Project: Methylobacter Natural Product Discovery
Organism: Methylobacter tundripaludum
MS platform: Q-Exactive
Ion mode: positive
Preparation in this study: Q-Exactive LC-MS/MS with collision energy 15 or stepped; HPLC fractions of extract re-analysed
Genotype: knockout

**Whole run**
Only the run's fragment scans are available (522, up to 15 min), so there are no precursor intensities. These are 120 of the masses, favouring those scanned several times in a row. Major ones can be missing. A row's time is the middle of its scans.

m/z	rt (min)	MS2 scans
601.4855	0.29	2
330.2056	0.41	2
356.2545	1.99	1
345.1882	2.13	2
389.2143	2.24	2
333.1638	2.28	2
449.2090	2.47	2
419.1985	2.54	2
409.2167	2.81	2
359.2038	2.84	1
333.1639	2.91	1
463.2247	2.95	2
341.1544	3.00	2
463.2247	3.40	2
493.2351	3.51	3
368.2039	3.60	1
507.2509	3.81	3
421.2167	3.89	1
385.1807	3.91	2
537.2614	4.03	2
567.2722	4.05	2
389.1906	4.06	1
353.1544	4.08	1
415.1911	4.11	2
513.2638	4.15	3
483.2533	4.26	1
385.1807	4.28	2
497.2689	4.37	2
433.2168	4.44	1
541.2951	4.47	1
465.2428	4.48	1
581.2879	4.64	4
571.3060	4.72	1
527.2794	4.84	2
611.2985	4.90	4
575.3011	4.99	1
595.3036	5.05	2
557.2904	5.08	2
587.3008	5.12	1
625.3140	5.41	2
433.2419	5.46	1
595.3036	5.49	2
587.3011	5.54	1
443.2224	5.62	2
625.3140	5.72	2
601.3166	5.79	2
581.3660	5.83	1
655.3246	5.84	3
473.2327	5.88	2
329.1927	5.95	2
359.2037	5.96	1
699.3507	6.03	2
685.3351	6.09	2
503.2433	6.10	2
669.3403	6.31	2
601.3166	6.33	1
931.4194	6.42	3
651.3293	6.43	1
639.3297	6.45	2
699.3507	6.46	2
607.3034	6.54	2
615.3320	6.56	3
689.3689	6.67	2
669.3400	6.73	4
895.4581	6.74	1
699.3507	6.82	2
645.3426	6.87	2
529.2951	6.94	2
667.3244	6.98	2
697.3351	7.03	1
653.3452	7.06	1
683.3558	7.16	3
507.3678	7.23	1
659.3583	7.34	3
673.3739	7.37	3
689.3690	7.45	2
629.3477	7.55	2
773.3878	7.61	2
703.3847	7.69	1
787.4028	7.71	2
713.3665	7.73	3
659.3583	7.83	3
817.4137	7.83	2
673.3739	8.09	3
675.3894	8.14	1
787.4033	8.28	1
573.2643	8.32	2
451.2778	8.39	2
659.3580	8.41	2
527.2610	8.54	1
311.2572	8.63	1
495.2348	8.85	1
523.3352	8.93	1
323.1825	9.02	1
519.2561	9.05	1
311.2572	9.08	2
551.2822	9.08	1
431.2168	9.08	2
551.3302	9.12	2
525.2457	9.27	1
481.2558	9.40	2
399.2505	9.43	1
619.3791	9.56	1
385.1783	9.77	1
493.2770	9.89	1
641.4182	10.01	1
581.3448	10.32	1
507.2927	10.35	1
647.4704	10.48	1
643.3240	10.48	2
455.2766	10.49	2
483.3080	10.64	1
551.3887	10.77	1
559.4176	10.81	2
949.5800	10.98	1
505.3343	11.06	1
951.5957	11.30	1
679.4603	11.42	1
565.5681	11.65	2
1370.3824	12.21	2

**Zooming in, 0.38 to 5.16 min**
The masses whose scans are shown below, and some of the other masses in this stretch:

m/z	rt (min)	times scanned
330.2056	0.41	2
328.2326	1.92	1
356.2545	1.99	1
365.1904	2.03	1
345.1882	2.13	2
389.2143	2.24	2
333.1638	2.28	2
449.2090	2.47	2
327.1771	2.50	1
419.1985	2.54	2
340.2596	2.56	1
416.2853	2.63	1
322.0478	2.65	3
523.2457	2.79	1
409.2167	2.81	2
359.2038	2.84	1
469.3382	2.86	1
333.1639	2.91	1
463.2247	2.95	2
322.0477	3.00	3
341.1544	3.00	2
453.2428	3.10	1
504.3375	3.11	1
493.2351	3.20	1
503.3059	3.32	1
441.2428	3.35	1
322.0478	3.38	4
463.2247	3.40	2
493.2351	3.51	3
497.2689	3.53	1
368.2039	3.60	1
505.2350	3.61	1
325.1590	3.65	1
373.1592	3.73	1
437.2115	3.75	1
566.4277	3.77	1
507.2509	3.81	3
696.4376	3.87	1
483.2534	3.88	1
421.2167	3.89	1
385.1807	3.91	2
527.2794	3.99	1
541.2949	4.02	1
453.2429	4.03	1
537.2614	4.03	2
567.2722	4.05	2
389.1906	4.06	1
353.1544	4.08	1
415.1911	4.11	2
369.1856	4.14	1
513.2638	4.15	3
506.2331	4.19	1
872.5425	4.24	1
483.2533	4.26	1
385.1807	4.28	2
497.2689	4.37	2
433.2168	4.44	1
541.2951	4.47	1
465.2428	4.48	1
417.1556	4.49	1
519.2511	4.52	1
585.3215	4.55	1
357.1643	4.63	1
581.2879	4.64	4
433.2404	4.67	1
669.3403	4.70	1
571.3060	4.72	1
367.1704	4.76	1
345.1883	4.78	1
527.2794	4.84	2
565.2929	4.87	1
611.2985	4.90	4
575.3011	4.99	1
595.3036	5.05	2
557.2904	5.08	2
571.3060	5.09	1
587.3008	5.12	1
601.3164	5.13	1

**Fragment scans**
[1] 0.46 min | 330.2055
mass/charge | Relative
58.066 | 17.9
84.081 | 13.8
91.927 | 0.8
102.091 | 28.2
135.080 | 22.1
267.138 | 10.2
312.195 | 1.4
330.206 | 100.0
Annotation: Assigned ions: 312.195 C20H26NO2+, 267.138 C18H19O2+, 135.080 C9H11O+, 102.091 C5H12NO+, 84.081 C5H10N+, 58.066 C3H8N+. Tentatively CN(C)CC(O)COc1ccc(C(C)(C)c2ccc(O)cc2)cc1 or a related isomer (C20H27NO3, [M+H]+). Likely class: Benzene and substituted derivatives.
Ranked candidates for C20H27NO3 [M+H]+: CN(C)CC(O)COc1ccc(C(C)(C)c2ccc(O)cc2)cc1: 0.35; CCNCC(O)COc1ccc(C(C)(C)c2ccc(O)cc2)cc1 (in silico): 0.07; other: 0.58

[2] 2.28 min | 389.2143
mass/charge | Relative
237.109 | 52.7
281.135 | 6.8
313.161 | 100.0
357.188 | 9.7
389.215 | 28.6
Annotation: No confident formula. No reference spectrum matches.

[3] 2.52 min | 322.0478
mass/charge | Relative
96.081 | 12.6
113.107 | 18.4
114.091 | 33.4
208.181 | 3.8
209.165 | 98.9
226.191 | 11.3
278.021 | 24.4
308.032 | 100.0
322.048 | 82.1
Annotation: By mass alone: 113.107 C6H13N2+, 96.081 C6H10N+. No confident formula. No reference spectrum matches.

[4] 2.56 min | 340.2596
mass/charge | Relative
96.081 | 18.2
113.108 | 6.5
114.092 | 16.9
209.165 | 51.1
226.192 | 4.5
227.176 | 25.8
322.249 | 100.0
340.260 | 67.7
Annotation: Neutral losses: H2O to 322.249. [M+H]+ of C18H33N3O3, probably O=C1CCCCCNC(=O)CCCCCNC(=O)CCCCCN1. Likely class: Lactams.
Ranked candidates for C18H33N3O3 [M+H]+: O=C1CCCCCNC(=O)CCCCCNC(=O)CCCCCN1: 0.75; other: 0.25

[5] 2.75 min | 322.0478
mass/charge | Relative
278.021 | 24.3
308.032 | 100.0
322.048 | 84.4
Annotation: Ranked ion formulas (unconfirmed): C15H13ClNO5+ 0.10. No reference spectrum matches.

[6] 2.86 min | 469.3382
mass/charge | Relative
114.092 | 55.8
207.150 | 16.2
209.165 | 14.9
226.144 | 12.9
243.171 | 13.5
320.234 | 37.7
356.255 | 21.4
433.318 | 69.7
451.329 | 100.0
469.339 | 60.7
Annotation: Neutral losses: H2O to 451.329, 2 H2O to 433.318. Likely formula C24H44N4O5 ([M+H]+, ion C24H45N4O5+).
Ranked candidates for C24H44N4O5 [M+H]+: O=C1CCCCCNC(=O)CCCCCNC(=O)CCCC(O)CNC(=O)CCCCCN1 (in silico): 0.11; O=C1CCCCCNC(=O)CCCCCNC(=O)CCC(O)CCNC(=O)CCCCCN1 (in silico): 0.03; other: 0.86

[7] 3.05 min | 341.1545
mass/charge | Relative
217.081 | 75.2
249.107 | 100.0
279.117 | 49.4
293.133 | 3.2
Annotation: Likely formula C11H22N6O5 ([M+Na]+, ion C11H22N6NaO5+).
Ranked candidates for C11H22N6O5 [M+Na]+: COCNc1nc(N(CO)COC)nc(N(CO)COC)n1: 0.20; COCN(CO)c1nc(NCO)nc(N(COC)COC)n1: 0.17; other: 0.63

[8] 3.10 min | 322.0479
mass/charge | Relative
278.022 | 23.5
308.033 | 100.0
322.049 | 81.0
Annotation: Ranked ion formulas (unconfirmed): C16H13KNO4+ 0.11. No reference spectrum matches.

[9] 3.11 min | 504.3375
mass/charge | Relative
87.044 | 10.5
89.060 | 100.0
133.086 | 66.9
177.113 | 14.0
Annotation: Peaks explained: 177.113 C8H17O4+, 133.086 C6H13O3+, 89.060 C4H9O2+. [M+NH4]+ of C22H46O11; best candidate, uncertain: CCOCCOCCOCCOCCOCCOCCOCCOCCOCCOCCO. Likely class: Organooxygen compounds.
Ranked candidates for C22H46O11 [M+NH4]+: CCOCCOCCOCCOCCOCCOCCOCCOCCOCCOCCO: 0.61; OCCOCCOCCOCCOCCCCOCCOCCOCCOCCOCCO: 0.03; other: 0.36

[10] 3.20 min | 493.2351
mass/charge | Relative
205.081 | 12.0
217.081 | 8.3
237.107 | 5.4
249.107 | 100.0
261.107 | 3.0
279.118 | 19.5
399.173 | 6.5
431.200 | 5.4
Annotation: Ranked ion formulas (unconfirmed): C25H37N2O6S+ 0.14. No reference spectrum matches.

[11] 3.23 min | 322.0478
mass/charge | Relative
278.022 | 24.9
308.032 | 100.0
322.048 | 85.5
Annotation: Ranked ion formulas (unconfirmed): C14H13NO6P+ 0.11; C15H13ClNO5+ 0.09. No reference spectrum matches.

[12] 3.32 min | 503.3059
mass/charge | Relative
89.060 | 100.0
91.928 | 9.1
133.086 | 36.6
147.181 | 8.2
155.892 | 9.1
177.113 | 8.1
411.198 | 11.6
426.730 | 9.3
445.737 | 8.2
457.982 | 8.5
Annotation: [M+H]+ of C22H46O12, probably undecaethylene glycol, OCCOCCOCCOCCOCCOCCOCCOCCOCCOCCOCCO. Likely class: Organooxygen compounds.
Ranked candidates for C22H46O12 [M+H]+: undecaethylene glycol, OCCOCCOCCOCCOCCOCCOCCOCCOCCOCCOCCO: 0.83; other: 0.17

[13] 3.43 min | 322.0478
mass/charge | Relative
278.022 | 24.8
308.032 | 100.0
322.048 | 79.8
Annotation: Ranked ion formulas (unconfirmed): C14H13NO6P+ 0.16; C15H13ClNO5+ 0.09. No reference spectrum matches.

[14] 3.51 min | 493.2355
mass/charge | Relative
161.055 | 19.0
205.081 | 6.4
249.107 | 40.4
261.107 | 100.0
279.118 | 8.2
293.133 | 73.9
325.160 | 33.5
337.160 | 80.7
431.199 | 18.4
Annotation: Ranked ion formulas (unconfirmed): C25H37N2O6S+ 0.13. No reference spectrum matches.

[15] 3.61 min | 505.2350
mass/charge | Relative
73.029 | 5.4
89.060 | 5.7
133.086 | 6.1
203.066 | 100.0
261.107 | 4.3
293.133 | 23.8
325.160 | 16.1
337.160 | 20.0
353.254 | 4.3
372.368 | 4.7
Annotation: By mass alone: 133.086 C6H13O3+, 89.060 C4H9O2+, 73.029 C3H5O2+. No confident formula. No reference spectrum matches.

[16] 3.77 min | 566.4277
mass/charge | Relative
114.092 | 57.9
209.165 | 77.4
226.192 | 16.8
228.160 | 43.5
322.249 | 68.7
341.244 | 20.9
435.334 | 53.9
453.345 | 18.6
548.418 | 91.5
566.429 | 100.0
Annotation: Neutral losses: H2O to 548.418. Assigned ions: 548.418 C30H54N5O4+, 209.165 C12H21N2O+. [M+H]+ of C30H55N5O5; best candidate, uncertain: O=C1CCCCCNC(=O)CCCCCNC(=O)CCCCCNC(=O)CCCCCNC(=O)CCCCCN1.
Ranked candidates for C30H55N5O5 [M+H]+: O=C1CCCCCNC(=O)CCCCCNC(=O)CCCCCNC(=O)CCCCCNC(=O)CCCCCN1: 0.57; other: 0.43

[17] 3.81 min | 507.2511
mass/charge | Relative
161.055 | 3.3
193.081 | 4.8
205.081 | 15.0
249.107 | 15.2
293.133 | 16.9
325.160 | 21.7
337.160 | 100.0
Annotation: Ranked ion formulas (unconfirmed): C26H39N2O6S+ 0.15. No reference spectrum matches.

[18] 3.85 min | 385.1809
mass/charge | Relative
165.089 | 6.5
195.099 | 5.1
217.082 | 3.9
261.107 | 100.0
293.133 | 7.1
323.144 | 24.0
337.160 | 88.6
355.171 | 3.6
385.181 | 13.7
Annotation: Best ion formula, uncertain: C13H26N6NaO6+.
Ranked candidates for C13H26N6O6 [M+Na]+: COCN(COC)c1nc(N(CO)CO)nc(N(COC)COC)n1: 0.32; COCN(CO)c1nc(N(CO)COC)nc(N(COC)COC)n1: 0.12; other: 0.56

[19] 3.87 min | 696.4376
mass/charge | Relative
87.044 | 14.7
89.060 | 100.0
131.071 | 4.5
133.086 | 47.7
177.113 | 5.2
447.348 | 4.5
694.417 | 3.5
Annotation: Fragments: 133.086 C6H13O3+, 89.060 C4H9O2+. [M+NH4]+ of C30H62O16, probably HO-PEG15-OH, OCCOCCOCCOCCOCCOCCOCCOCCOCCOCCOCCOCCOCCOCCOCCO. Likely class: Organooxygen compounds.
Ranked candidates for C30H62O16 [M+NH4]+: HO-PEG15-OH, OCCOCCOCCOCCOCCOCCOCCOCCOCCOCCOCCOCCOCCOCCOCCO: 0.85; other: 0.15

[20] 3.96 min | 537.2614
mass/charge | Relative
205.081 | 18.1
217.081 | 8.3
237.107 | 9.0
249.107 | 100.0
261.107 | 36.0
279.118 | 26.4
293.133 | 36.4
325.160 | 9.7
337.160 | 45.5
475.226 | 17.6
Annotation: Ranked ion formulas (unconfirmed): C27H41N2O7S+ 0.09. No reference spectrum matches.

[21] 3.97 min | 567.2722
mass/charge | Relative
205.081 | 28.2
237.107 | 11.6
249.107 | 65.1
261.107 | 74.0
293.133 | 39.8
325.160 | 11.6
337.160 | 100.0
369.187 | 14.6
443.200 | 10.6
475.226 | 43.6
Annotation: Ranked ion formulas (unconfirmed): C28H43N2O8S+ 0.09. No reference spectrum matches.

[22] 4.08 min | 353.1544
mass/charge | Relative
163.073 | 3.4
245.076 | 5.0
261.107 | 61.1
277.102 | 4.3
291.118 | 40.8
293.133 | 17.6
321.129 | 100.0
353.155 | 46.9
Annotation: Neutral losses: CH4O to 321.129, C2H4O2 to 293.133. Ranked ion formulas (unconfirmed): C13H25N2O9+ 0.45. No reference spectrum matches.

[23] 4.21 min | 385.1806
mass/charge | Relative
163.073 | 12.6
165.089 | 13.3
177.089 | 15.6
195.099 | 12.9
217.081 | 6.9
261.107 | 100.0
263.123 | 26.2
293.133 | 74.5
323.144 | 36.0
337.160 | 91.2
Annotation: Likely formula C13H26N6O6 ([M+Na]+, ion C13H26N6NaO6+). A better scan would help confirm this.
Ranked candidates for C13H26N6O6 [M+Na]+: COCN(CO)c1nc(N(CO)COC)nc(N(COC)COC)n1: 0.43; COCN(COC)c1nc(N(CO)CO)nc(N(COC)COC)n1: 0.08; other: 0.49

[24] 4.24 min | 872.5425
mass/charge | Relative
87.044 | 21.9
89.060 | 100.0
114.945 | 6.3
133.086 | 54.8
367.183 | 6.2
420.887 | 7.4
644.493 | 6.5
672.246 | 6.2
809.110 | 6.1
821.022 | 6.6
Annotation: Likely formula C38H78O20 ([M+NH4]+, ion C38H82NO20+).
Ranked candidates for C38H78O20 [M+NH4]+: OCCOCCOCCOCCOCCOCCOCCOCCOCCOCCOCCOCCOCCOCCOCCOCCOCCOCCOCCO: 0.48; other: 0.52

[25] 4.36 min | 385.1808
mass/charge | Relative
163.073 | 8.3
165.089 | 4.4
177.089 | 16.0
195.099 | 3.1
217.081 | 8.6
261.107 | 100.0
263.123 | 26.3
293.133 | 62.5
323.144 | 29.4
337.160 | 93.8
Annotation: Best ion formula, uncertain: C13H26N6NaO6+.
Ranked candidates for C13H26N6O6 [M+Na]+: COCN(COC)c1nc(N(CO)CO)nc(N(COC)COC)n1: 0.31; COCN(CO)c1nc(N(CO)COC)nc(N(COC)COC)n1: 0.12; other: 0.57

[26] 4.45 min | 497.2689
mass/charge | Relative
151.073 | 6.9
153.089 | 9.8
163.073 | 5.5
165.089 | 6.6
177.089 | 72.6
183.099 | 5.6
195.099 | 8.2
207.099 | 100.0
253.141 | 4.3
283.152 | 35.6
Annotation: Ranked ion formulas (unconfirmed): C28H42NaO4S+ 0.12. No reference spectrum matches.

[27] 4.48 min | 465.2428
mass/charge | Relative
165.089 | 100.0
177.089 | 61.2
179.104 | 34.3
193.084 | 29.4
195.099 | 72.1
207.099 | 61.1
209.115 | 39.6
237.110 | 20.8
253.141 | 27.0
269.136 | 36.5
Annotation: No confident formula. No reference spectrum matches.

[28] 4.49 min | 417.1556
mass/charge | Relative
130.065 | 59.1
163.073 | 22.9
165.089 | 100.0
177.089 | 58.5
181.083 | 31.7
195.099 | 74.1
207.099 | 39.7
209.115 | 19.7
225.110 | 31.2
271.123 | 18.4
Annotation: Likely formula C23H20N4O4 ([M+H]+, ion C23H21N4O4+). A better scan would help confirm this.

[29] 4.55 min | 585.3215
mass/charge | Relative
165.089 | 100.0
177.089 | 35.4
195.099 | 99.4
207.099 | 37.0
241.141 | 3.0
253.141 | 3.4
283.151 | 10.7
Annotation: Ranked ion formulas (unconfirmed): C28H50NaO11+ 0.20. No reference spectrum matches.

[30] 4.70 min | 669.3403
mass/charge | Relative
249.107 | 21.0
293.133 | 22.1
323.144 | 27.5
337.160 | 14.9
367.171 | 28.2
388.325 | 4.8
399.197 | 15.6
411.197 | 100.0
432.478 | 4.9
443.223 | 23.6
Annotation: Ranked ion formulas (unconfirmed): C33H53N2O10S+ 0.08. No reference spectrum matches.

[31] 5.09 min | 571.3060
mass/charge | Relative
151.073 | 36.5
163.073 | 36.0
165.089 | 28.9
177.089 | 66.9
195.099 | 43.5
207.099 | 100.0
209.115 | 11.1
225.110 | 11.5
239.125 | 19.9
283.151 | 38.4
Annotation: Ranked ion formulas (unconfirmed): C27H48NaO11+ 0.10. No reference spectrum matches.

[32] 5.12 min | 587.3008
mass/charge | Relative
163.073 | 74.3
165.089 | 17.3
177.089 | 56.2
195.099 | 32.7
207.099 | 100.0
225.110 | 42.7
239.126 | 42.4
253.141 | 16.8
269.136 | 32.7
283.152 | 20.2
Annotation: Ranked ion formulas (unconfirmed): C27H48NaO12+ 0.10. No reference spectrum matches.

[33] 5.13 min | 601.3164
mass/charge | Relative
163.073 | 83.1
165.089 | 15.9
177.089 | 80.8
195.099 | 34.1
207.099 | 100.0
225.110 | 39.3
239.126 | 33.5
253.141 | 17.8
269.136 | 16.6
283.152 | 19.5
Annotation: Ranked ion formulas (unconfirmed): C28H50NaO12+ 0.11. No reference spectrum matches.

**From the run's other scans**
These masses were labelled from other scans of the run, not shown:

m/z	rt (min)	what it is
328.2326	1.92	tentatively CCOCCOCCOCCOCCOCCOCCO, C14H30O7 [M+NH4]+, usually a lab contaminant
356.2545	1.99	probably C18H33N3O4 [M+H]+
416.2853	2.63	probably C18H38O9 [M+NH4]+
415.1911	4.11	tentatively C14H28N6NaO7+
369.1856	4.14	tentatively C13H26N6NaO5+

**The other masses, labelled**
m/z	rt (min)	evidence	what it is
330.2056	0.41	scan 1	tentatively CN(C)CC(O)COc1ccc(C(C)(C)c2ccc(O)cc2)cc1 or an isomer, C20H27NO3 [M+H]+, usually a lab contaminant
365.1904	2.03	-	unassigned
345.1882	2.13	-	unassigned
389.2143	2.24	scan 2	unassigned
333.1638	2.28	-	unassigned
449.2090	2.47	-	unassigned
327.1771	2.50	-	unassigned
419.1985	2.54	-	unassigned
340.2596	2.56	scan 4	likely O=C1CCCCCNC(=O)CCCCCNC(=O)CCCCCN1, C18H33N3O3 [M+H]+, usually a lab contaminant
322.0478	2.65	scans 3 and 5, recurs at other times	unassigned (perhaps background, or a peak's tail)
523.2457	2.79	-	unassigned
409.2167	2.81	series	probably a PEG-type polymer or detergent, in a series with steps of C2H4O
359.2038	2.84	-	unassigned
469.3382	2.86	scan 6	probably C24H44N4O5 [M+H]+
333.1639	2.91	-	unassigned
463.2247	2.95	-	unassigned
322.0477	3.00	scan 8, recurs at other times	unassigned (perhaps background, or a peak's tail)
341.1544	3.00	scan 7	probably C11H22N6O5 [M+Na]+
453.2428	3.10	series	probably a PEG-type polymer or detergent, in a series with steps of C2H4O
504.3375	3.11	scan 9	tentatively CCOCCOCCOCCOCCOCCOCCOCCOCCOCCOCCO, C22H46O11 [M+NH4]+, usually a lab contaminant
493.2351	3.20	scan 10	unassigned
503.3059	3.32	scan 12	likely undecaethylene glycol, C22H46O12 [M+H]+, usually a lab contaminant
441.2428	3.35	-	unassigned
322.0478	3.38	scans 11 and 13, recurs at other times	unassigned (perhaps background, or a peak's tail)
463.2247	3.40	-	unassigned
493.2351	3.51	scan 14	unassigned
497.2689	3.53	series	probably a PEG-type polymer or detergent, in a series with steps of C2H4O
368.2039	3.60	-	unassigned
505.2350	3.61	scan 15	unassigned
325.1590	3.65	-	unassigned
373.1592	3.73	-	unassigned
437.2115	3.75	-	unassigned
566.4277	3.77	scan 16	tentatively O=C1CCCCCNC(=O)CCCCCNC(=O)CCCCCNC(=O)CCCCCNC(=O)CCCCCN1, C30H55N5O5 [M+H]+, usually a lab contaminant
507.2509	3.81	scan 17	unassigned
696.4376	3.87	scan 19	likely HO-PEG15-OH, C30H62O16 [M+NH4]+, usually a lab contaminant
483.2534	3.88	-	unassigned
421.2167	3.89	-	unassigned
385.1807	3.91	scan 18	tentatively C13H26N6NaO6+
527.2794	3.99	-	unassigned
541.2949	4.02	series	probably a PEG-type polymer or detergent, in a series with steps of C2H4O
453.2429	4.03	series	probably a PEG-type polymer or detergent, in a series with steps of C2H4O
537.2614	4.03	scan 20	unassigned
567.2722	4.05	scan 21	unassigned
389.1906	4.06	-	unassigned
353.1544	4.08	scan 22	unassigned
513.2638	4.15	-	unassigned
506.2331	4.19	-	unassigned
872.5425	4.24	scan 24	probably C38H78O20 [M+NH4]+
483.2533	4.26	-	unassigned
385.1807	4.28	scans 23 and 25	probably C13H26N6O6 [M+Na]+
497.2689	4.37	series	probably a PEG-type polymer or detergent, in a series with steps of C2H4O
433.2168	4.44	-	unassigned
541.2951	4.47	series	probably a PEG-type polymer or detergent, in a series with steps of C2H4O
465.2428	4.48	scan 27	unassigned
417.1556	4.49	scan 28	probably C23H20N4O4 [M+H]+
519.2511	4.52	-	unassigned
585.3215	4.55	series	probably a PEG-type polymer or detergent, in a series with steps of C2H4O
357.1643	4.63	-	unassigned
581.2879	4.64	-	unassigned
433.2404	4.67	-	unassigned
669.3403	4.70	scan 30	unassigned
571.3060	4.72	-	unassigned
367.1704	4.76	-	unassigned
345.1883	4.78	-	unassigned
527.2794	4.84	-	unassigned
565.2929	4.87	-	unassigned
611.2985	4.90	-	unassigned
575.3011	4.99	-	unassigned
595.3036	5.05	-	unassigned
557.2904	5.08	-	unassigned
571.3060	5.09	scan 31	unassigned
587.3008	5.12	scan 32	unassigned
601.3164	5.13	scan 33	unassigned